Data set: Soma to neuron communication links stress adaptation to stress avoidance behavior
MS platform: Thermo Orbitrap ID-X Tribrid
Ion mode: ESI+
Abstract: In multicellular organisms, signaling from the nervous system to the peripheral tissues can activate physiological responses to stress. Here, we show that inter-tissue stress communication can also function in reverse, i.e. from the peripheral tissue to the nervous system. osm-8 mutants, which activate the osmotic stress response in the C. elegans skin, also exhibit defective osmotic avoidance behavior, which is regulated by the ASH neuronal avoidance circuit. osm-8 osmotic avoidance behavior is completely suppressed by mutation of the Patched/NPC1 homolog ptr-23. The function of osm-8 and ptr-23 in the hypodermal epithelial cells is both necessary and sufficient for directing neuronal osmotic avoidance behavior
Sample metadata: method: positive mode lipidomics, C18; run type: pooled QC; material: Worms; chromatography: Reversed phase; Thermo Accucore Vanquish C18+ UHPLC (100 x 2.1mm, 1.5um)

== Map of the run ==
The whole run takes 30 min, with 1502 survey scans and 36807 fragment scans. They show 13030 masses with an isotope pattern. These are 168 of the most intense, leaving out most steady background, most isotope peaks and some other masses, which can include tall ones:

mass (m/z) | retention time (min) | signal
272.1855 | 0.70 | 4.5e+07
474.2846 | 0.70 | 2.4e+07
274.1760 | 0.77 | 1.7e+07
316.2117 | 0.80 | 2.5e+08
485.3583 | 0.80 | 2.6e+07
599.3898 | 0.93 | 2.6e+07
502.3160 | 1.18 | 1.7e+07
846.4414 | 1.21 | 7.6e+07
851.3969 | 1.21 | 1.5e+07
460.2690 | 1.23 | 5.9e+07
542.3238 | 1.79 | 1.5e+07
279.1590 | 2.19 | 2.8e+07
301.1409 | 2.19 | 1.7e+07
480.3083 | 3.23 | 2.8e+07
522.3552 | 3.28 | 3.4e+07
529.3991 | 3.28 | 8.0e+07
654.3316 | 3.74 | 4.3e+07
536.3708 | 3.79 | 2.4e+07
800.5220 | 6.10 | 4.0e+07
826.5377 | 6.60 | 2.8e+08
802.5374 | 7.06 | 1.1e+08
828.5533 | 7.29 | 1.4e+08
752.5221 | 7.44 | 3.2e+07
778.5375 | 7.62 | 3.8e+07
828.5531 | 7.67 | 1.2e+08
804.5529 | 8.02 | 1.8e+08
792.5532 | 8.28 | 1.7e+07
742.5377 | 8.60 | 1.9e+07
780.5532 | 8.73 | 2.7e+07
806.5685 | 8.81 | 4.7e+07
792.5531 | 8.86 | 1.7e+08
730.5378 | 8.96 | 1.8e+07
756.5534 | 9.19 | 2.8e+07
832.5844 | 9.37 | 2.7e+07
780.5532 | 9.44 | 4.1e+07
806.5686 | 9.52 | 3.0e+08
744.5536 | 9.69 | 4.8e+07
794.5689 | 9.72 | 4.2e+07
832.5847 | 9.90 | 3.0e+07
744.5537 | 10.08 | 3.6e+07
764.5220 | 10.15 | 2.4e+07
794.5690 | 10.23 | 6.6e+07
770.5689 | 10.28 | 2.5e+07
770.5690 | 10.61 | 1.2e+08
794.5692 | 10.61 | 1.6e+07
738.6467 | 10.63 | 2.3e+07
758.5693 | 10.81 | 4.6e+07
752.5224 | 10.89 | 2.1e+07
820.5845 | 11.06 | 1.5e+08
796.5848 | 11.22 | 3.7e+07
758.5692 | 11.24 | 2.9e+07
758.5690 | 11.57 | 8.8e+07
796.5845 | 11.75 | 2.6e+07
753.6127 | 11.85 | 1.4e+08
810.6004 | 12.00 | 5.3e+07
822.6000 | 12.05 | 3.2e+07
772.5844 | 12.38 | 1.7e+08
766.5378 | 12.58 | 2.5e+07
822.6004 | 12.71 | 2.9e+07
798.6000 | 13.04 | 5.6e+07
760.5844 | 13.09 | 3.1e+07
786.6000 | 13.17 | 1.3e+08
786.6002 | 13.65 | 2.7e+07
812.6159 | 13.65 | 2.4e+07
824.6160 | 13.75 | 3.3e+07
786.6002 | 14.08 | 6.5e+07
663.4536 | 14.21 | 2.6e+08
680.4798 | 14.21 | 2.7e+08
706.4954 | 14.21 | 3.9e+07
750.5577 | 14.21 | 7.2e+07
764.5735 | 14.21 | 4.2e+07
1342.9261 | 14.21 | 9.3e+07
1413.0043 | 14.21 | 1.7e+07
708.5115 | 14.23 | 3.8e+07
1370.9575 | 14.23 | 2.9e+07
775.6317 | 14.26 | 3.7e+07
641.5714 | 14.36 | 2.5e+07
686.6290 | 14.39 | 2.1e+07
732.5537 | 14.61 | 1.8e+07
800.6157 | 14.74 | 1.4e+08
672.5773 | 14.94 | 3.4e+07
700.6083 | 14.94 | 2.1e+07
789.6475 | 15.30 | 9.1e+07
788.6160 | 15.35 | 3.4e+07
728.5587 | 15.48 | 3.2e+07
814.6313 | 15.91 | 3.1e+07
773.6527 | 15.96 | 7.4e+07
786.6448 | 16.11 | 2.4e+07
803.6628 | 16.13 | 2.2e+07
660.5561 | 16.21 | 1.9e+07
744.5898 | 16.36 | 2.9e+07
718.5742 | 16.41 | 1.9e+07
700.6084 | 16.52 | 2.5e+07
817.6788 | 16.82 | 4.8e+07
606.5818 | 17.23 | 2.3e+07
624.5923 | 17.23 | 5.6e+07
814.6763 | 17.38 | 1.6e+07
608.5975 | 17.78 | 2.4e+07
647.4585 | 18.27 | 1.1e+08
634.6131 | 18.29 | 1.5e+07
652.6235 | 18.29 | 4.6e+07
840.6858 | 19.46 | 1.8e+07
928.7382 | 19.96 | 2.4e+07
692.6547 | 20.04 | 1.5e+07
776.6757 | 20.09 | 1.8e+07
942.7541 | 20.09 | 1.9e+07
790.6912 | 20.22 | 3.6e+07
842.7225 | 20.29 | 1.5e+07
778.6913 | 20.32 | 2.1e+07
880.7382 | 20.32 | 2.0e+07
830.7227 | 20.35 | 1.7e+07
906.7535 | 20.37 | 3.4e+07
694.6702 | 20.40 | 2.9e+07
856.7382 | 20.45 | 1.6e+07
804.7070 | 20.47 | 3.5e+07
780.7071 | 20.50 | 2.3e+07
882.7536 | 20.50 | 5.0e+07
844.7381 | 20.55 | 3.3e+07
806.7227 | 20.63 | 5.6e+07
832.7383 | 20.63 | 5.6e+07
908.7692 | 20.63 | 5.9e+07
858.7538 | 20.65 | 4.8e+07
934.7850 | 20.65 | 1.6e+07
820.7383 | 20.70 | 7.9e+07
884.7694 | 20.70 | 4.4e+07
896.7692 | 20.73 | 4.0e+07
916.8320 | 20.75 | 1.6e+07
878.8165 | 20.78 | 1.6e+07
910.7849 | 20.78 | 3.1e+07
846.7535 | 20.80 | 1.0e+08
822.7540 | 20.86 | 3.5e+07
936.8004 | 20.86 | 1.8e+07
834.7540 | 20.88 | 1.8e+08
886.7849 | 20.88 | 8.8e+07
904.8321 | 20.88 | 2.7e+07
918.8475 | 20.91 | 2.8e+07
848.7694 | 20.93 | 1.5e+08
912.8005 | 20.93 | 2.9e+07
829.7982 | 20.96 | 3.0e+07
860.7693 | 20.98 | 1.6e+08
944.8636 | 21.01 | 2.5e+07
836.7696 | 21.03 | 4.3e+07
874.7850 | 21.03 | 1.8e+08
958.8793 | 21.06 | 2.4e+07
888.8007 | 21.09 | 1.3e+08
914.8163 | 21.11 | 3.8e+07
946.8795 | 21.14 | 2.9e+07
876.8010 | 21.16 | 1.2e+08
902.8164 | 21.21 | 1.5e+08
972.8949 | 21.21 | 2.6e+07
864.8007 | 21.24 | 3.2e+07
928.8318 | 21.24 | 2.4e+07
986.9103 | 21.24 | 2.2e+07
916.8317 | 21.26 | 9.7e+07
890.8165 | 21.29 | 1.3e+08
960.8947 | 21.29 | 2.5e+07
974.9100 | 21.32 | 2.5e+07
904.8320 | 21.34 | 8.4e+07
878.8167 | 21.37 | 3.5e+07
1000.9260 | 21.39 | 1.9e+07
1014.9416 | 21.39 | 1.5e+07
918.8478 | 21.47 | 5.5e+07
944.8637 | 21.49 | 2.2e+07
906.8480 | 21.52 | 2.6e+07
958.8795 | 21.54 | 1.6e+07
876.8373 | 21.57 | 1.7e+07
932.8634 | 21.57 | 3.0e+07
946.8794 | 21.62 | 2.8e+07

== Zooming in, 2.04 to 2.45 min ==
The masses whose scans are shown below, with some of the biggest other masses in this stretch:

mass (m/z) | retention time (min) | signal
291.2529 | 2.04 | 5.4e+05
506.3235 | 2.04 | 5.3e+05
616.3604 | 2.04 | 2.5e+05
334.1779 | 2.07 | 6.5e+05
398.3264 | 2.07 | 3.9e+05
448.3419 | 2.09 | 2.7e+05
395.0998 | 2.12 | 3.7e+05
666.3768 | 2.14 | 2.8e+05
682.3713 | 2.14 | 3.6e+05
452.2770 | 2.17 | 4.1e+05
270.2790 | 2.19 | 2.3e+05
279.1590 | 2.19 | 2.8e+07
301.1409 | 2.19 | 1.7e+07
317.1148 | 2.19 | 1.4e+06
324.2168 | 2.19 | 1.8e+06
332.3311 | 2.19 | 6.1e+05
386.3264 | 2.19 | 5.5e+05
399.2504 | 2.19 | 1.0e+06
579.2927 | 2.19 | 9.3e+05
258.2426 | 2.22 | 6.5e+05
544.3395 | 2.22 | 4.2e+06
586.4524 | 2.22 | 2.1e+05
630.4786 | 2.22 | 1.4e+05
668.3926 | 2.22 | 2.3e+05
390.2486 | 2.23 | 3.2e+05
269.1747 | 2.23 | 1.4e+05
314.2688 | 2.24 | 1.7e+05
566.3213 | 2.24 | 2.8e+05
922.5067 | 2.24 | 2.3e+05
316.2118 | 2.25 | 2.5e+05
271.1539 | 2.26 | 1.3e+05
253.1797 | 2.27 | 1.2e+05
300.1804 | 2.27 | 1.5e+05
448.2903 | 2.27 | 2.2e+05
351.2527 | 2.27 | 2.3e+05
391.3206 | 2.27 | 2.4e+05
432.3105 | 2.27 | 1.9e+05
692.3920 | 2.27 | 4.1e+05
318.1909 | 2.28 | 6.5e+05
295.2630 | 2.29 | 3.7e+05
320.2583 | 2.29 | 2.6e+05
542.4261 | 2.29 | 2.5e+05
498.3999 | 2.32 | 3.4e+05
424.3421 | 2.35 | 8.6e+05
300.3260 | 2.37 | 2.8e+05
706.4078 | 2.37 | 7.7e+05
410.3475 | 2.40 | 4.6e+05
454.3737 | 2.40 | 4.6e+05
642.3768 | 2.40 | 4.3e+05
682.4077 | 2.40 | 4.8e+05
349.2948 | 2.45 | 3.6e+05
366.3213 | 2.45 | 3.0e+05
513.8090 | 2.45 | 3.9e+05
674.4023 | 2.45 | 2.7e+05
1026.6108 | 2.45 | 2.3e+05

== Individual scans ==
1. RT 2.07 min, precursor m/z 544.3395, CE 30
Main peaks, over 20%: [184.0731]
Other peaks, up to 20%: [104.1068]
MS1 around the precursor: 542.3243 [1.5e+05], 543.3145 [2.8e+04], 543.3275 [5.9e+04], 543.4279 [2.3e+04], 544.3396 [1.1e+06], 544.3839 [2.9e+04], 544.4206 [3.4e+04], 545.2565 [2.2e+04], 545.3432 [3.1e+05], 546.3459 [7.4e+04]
Level 3: LPC 20:4 | C28H50NO7P | [M+H]+.
Peaks:
- 104.1068 C5H14NO+
- 184.0731 C5H15NO4P+

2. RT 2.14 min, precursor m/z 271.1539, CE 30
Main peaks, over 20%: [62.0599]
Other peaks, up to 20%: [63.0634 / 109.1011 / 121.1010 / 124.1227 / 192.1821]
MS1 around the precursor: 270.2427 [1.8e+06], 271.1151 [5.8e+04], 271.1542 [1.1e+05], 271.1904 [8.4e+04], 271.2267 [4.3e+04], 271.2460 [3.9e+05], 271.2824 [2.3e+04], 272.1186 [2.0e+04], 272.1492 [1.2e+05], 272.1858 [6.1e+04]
Ion formula probably C14H23O5+. Another ion of the same compound would help confirm this. Much of the strong signal is not assigned to this ion. The spectrum may be mixed.

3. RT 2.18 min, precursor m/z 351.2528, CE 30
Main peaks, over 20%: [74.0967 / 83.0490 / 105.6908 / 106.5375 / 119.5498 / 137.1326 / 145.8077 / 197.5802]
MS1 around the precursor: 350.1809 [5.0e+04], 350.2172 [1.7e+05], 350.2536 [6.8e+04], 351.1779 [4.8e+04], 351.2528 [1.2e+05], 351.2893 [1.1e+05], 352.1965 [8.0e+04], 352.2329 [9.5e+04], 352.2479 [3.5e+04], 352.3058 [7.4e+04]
Ion formula probably C21H35O4+. Much of the strong signal is not assigned to this ion. The spectrum may be mixed.

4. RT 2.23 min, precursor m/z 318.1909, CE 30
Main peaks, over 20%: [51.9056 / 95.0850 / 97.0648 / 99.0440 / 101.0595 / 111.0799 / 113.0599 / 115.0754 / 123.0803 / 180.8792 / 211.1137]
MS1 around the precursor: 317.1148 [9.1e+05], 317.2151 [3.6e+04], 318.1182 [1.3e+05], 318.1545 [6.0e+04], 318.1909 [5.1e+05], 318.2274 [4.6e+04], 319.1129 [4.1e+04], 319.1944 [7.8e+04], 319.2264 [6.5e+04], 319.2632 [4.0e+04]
Ion formula probably C15H28NO6+. (p = 0.87).
Peaks:
- 95.0850 C7H11+
- 97.0648 C6H9O+
- 99.0440 C5H7O2+
- 101.0595 C5H9O2+
- 111.0799 C7H11O+
- 113.0599 C6H9O2+
- 115.0754 C6H11O2+
- 123.0803 C8H11O+

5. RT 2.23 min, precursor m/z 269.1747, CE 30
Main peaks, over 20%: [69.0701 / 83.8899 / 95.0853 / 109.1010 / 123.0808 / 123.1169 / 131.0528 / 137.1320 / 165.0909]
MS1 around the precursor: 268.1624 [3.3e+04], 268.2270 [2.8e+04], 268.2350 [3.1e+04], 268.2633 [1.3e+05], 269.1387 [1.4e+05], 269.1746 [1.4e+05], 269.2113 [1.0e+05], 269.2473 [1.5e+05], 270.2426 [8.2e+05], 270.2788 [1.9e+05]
The ion is C15H25O4+. (p = 0.99).
Peaks:
- 69.0701 C5H9+
- 95.0853 C7H11+
- 109.1010 C8H13+
- 123.0808 C8H11O+
- 123.1169 C9H15+
- 137.1320 C10H17+
- 165.0909 C10H13O2+
Ranked candidates for C15H24O4 [M+H]+:
- 10% bis(3-methylbut-3-enyl) pentanedioate, C=C(C)CCOC(=O)CCCC(=O)OCCC(=C)C
- 90% none of these

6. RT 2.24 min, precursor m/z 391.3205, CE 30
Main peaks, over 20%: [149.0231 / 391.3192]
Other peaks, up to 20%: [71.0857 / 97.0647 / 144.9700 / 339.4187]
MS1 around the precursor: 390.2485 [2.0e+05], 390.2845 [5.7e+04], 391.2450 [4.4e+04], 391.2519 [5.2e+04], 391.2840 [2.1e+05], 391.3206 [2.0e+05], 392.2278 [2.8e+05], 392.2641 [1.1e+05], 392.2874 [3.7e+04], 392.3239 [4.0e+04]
Ion formula probably C25H43O3+. The spectrum may be mixed.

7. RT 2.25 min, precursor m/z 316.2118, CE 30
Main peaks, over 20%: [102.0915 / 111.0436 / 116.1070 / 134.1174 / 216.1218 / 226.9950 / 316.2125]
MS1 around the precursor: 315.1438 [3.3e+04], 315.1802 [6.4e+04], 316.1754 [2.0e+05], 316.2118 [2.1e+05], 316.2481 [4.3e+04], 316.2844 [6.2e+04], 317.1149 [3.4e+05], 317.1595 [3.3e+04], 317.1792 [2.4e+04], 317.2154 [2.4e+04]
Ion formula probably C16H30NO5+. (p = 0.65) The spectrum may be mixed.
Peaks:
- 102.0915 C5H12NO+
- 111.0436 C6H7O2+
- 116.1070 C6H14NO+
- 134.1174 C6H16NO2+
- 216.1218 C10H18NO4+
- 316.2125 C16H30NO5+ precursor
Ranked candidates for C16H29NO5 [M+H]+:
- 16% COC(=O)CCC(=O)OCCN1C(C)(C)CC(O)CC1(C)C
- 84% none of these

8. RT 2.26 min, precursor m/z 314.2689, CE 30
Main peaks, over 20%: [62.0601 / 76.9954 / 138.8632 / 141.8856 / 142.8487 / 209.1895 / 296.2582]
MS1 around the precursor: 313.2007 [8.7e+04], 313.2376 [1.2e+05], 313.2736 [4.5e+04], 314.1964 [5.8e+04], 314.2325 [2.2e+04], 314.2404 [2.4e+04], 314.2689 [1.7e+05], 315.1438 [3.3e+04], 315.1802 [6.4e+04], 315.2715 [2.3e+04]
The ion is C18H36NO3+. (p = 0.94).
Peaks:
- 62.0601 C2H8NO+
- 209.1895 C14H25O+
- 296.2582 C18H34NO2+
Ranked candidates for C18H35NO3 [M+H]+:
- 5% Prosopinine, CCC(=O)CCCCCCCCCC1CCC(O)C(CO)N1
- 5% N-(2-hydroxyethyl)-2-oxohexadecanamide, CCCCCCCCCCCCCCC(=O)C(=O)NCCO
- 90% none of these

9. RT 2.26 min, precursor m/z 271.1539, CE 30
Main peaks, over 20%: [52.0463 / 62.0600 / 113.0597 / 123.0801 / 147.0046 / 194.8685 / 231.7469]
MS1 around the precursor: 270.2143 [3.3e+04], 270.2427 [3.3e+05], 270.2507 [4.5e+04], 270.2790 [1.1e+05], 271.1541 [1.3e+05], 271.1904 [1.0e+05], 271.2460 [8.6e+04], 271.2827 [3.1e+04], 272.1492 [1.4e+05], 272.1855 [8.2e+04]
Ion formula probably C14H23O5+. Another ion of the same compound would help confirm this. Much of the strong signal is not assigned to this ion. The spectrum may be mixed.

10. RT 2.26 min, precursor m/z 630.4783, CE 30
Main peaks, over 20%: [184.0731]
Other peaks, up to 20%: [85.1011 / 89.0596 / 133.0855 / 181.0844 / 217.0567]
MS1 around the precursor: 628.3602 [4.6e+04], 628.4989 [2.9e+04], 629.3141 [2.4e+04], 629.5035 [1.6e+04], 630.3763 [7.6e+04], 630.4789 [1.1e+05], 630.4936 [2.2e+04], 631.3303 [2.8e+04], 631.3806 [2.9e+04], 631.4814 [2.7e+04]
By mass alone: 133.0855 C6H13O3+, 89.0596 C4H9O2+, 85.1011 C6H13+. Possible markers: 89.0596 (polyethylene glycol unit).

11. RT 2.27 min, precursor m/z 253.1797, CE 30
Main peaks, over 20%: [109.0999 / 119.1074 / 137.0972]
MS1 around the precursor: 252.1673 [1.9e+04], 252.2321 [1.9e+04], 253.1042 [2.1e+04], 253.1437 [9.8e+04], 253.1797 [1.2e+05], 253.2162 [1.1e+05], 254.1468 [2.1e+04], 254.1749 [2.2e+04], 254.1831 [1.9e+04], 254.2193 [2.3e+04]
Ion formula probably C15H25O3+. The spectrum may be mixed.

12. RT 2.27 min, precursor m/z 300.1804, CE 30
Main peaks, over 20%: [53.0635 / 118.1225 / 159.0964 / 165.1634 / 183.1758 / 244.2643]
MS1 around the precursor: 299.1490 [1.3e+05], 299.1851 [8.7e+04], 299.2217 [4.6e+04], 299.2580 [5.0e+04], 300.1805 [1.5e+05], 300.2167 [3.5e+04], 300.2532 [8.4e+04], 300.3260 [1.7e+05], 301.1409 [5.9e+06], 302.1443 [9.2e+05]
Ion formula probably C15H26NO5+. The spectrum may be mixed.

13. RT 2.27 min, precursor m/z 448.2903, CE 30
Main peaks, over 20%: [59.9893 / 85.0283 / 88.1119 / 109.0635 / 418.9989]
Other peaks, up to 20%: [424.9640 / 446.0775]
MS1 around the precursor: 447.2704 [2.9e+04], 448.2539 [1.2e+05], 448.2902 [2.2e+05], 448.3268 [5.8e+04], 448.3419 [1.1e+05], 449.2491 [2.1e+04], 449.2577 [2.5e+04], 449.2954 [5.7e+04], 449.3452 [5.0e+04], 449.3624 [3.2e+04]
By mass alone: 88.1119 C5H14N+, 85.0283 C4H5O2+. Tentative formulas, best first: C22H42NO8+ 0.23. The spectrum may be mixed.

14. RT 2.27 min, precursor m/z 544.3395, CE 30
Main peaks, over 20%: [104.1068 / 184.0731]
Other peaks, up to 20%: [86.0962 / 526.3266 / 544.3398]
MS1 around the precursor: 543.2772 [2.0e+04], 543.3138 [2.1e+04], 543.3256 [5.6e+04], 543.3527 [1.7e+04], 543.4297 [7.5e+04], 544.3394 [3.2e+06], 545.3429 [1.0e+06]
LPC 20:4, C28H50NO7P, [M+H]+; lysophosphatidylcholine by its class-specific fragments.
Peaks:
- 86.0962 C5H12N+
- 104.1068 C5H14NO+
- 184.0731 C5H15NO4P+
- 544.3398 C28H51NO7P+ precursor

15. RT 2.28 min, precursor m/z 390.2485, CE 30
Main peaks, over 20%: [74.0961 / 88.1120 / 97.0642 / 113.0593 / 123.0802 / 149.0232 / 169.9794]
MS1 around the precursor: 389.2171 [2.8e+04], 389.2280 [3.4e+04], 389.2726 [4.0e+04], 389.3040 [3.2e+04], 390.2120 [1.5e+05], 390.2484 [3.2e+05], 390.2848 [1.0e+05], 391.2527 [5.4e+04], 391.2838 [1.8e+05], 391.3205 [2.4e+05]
Ion formula probably C19H36NO7+. (p = 0.79).
Peaks:
- 74.0961 C4H12N+
- 88.1120 C5H14N+
- 97.0642 C6H9O+
- 113.0593 C6H9O2+
- 123.0802 C8H11O+
- 149.0232 C8H5O3+

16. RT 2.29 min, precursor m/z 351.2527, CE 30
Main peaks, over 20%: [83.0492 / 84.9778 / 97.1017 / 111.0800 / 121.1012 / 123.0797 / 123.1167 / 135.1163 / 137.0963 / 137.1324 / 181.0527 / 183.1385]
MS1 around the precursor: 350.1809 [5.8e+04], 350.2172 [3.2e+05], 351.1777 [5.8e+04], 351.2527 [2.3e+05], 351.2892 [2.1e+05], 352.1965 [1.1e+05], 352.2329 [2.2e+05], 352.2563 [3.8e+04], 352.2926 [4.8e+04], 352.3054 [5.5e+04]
Ion formula probably C21H35O4+. (p = 0.78) The spectrum may be mixed.
Peaks:
- 83.0492 C5H7O+
- 97.1017 C7H13+
- 111.0800 C7H11O+
- 121.1012 C9H13+
- 123.0797 C8H11O+
- 123.1167 C9H15+
- 135.1163 C10H15+
- 137.0963 C9H13O+
- 137.1324 C10H17+
- 183.1385 C11H19O2+

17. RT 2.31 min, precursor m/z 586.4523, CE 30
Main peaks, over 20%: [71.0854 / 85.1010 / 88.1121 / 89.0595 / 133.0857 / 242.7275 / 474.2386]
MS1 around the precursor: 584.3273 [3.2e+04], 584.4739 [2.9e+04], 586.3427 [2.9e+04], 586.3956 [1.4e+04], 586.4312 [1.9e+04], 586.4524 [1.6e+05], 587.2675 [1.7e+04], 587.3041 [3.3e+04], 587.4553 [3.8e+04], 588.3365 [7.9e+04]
The ion is C29H64NO10+. (p = 0.96). Likely class: Organooxygen compounds.
Peaks:
- 71.0854 C5H11+
- 85.1010 C6H13+
- 89.0595 C4H9O2+
- 133.0857 C6H13O3+

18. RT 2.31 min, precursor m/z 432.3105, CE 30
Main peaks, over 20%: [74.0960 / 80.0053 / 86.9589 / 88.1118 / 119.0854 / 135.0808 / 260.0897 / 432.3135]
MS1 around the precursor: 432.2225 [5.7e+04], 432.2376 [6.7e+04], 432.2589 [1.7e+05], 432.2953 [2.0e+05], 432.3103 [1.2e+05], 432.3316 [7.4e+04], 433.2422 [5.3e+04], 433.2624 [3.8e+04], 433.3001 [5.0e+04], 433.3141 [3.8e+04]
By mass alone: 119.0854 C9H11+, 88.1118 C5H14N+, 74.0960 C4H12N+. The spectrum may be mixed.

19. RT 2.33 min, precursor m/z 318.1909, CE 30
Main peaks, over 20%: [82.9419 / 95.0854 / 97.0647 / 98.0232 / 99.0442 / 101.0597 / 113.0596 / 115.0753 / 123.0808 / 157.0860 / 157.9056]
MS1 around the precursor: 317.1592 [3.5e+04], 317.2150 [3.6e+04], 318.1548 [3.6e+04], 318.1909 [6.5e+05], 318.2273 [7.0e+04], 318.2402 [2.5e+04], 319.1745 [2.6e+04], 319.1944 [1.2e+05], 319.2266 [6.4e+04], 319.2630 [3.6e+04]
Ion formula probably C15H28NO6+. (p = 0.87).
Peaks:
- 95.0854 C7H11+
- 97.0647 C6H9O+
- 99.0442 C5H7O2+
- 101.0597 C5H9O2+
- 113.0596 C6H9O2+
- 115.0753 C6H11O2+
- 123.0808 C8H11O+
- 157.0860 C8H13O3+

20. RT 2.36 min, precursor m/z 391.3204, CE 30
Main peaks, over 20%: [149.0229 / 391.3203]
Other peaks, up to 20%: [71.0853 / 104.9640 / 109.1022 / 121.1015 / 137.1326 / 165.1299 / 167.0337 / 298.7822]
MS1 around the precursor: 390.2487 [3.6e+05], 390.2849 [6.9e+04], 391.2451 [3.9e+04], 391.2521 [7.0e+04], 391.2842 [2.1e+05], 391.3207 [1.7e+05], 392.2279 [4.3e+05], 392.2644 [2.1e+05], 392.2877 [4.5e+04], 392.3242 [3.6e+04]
The ion is C25H43O3+. This scan alone may not settle the call. The spectrum may be mixed.

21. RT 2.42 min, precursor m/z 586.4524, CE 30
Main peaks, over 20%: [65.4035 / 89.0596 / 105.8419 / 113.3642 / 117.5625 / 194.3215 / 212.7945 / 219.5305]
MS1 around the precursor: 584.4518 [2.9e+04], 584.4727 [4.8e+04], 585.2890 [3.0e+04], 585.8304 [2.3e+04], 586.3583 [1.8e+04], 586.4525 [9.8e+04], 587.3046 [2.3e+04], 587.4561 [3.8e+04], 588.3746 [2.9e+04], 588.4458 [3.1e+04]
Ion formula probably C29H64NO10+. This scan alone may not settle the call. Much of the strong signal is not assigned to this ion.

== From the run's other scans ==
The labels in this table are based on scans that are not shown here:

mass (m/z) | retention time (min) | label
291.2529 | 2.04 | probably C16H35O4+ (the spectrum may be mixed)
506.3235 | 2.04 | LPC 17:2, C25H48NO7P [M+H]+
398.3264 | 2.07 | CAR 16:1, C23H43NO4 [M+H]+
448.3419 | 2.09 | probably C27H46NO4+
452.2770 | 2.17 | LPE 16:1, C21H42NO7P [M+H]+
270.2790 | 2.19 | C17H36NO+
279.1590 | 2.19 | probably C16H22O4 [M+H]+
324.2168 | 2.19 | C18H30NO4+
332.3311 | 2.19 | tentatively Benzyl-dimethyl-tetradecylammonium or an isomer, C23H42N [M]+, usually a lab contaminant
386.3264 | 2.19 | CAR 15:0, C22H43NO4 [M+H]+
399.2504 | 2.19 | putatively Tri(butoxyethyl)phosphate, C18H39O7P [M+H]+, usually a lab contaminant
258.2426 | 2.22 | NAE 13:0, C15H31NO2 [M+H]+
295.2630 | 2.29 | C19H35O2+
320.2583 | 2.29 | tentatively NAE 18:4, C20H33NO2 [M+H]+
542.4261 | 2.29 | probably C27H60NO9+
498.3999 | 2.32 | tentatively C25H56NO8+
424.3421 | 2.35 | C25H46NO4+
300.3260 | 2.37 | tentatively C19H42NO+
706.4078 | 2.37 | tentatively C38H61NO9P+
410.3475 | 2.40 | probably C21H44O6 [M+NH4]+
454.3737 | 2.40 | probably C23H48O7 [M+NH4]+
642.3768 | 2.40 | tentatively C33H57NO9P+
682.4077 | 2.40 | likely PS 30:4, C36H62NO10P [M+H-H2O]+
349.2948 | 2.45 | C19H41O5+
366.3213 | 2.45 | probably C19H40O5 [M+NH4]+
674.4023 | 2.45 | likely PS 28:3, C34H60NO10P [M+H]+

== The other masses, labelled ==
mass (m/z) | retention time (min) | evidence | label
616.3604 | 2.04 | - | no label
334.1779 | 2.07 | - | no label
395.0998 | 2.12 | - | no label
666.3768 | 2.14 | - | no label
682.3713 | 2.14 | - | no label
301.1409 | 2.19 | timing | probably [M+Na]+ of the molecule that gives 279.1590 (C16H22O4)
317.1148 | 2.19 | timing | probably [M+K]+ of the molecule that gives 279.1590 (C16H22O4)
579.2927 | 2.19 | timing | probably [2M+Na]+ of the molecule that gives 279.1590 (C16H22O4)
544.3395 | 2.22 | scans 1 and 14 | LPC 20:4, C28H50NO7P [M+H]+
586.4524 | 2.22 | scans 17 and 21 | C29H64NO10+
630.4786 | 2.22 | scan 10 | no label
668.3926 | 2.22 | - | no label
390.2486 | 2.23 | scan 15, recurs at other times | tentatively C19H36NO7+ (perhaps background, or a peak's tail)
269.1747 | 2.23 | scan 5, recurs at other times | C15H25O4+ (perhaps background, or a peak's tail)
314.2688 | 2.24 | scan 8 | C18H36NO3+
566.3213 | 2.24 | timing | probably [M+Na]+ of the molecule that gives 544.3395 (LPC 20:4)
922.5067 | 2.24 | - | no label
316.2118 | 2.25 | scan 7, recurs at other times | tentatively C16H30NO5+ (the spectrum may be mixed) (perhaps background, or a peak's tail)
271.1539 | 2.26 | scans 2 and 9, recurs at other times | tentatively C14H23O5+ (the spectrum may be mixed) (perhaps background, or a peak's tail)
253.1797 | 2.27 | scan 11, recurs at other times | tentatively C15H25O3+ (the spectrum may be mixed) (perhaps background, or a peak's tail)
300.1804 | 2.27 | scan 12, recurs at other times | tentatively C15H26NO5+ (the spectrum may be mixed) (perhaps background, or a peak's tail)
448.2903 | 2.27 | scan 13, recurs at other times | no label (perhaps background, or a peak's tail)
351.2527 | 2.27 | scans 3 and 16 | tentatively C21H35O4+ (the spectrum may be mixed)
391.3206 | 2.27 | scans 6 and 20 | tentatively C25H43O3+ (the spectrum may be mixed)
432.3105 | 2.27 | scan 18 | no label
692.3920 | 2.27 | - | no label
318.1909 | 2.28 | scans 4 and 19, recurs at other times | tentatively C15H28NO6+ (perhaps background, or a peak's tail)
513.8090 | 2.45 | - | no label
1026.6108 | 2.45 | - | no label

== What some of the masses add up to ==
- At 2.19 min, 4 masses probably come from one molecule, C16H22O4: 279.1590 [M+H]+, 301.1409 [M+Na]+, 317.1148 [M+K]+ and 579.2927 [2M+Na]+.
- At 2.22 min, 2 masses probably come from one molecule, LPC 20:4 (C28H50NO7P): 544.3395 [M+H]+ and 566.3213 [M+Na]+.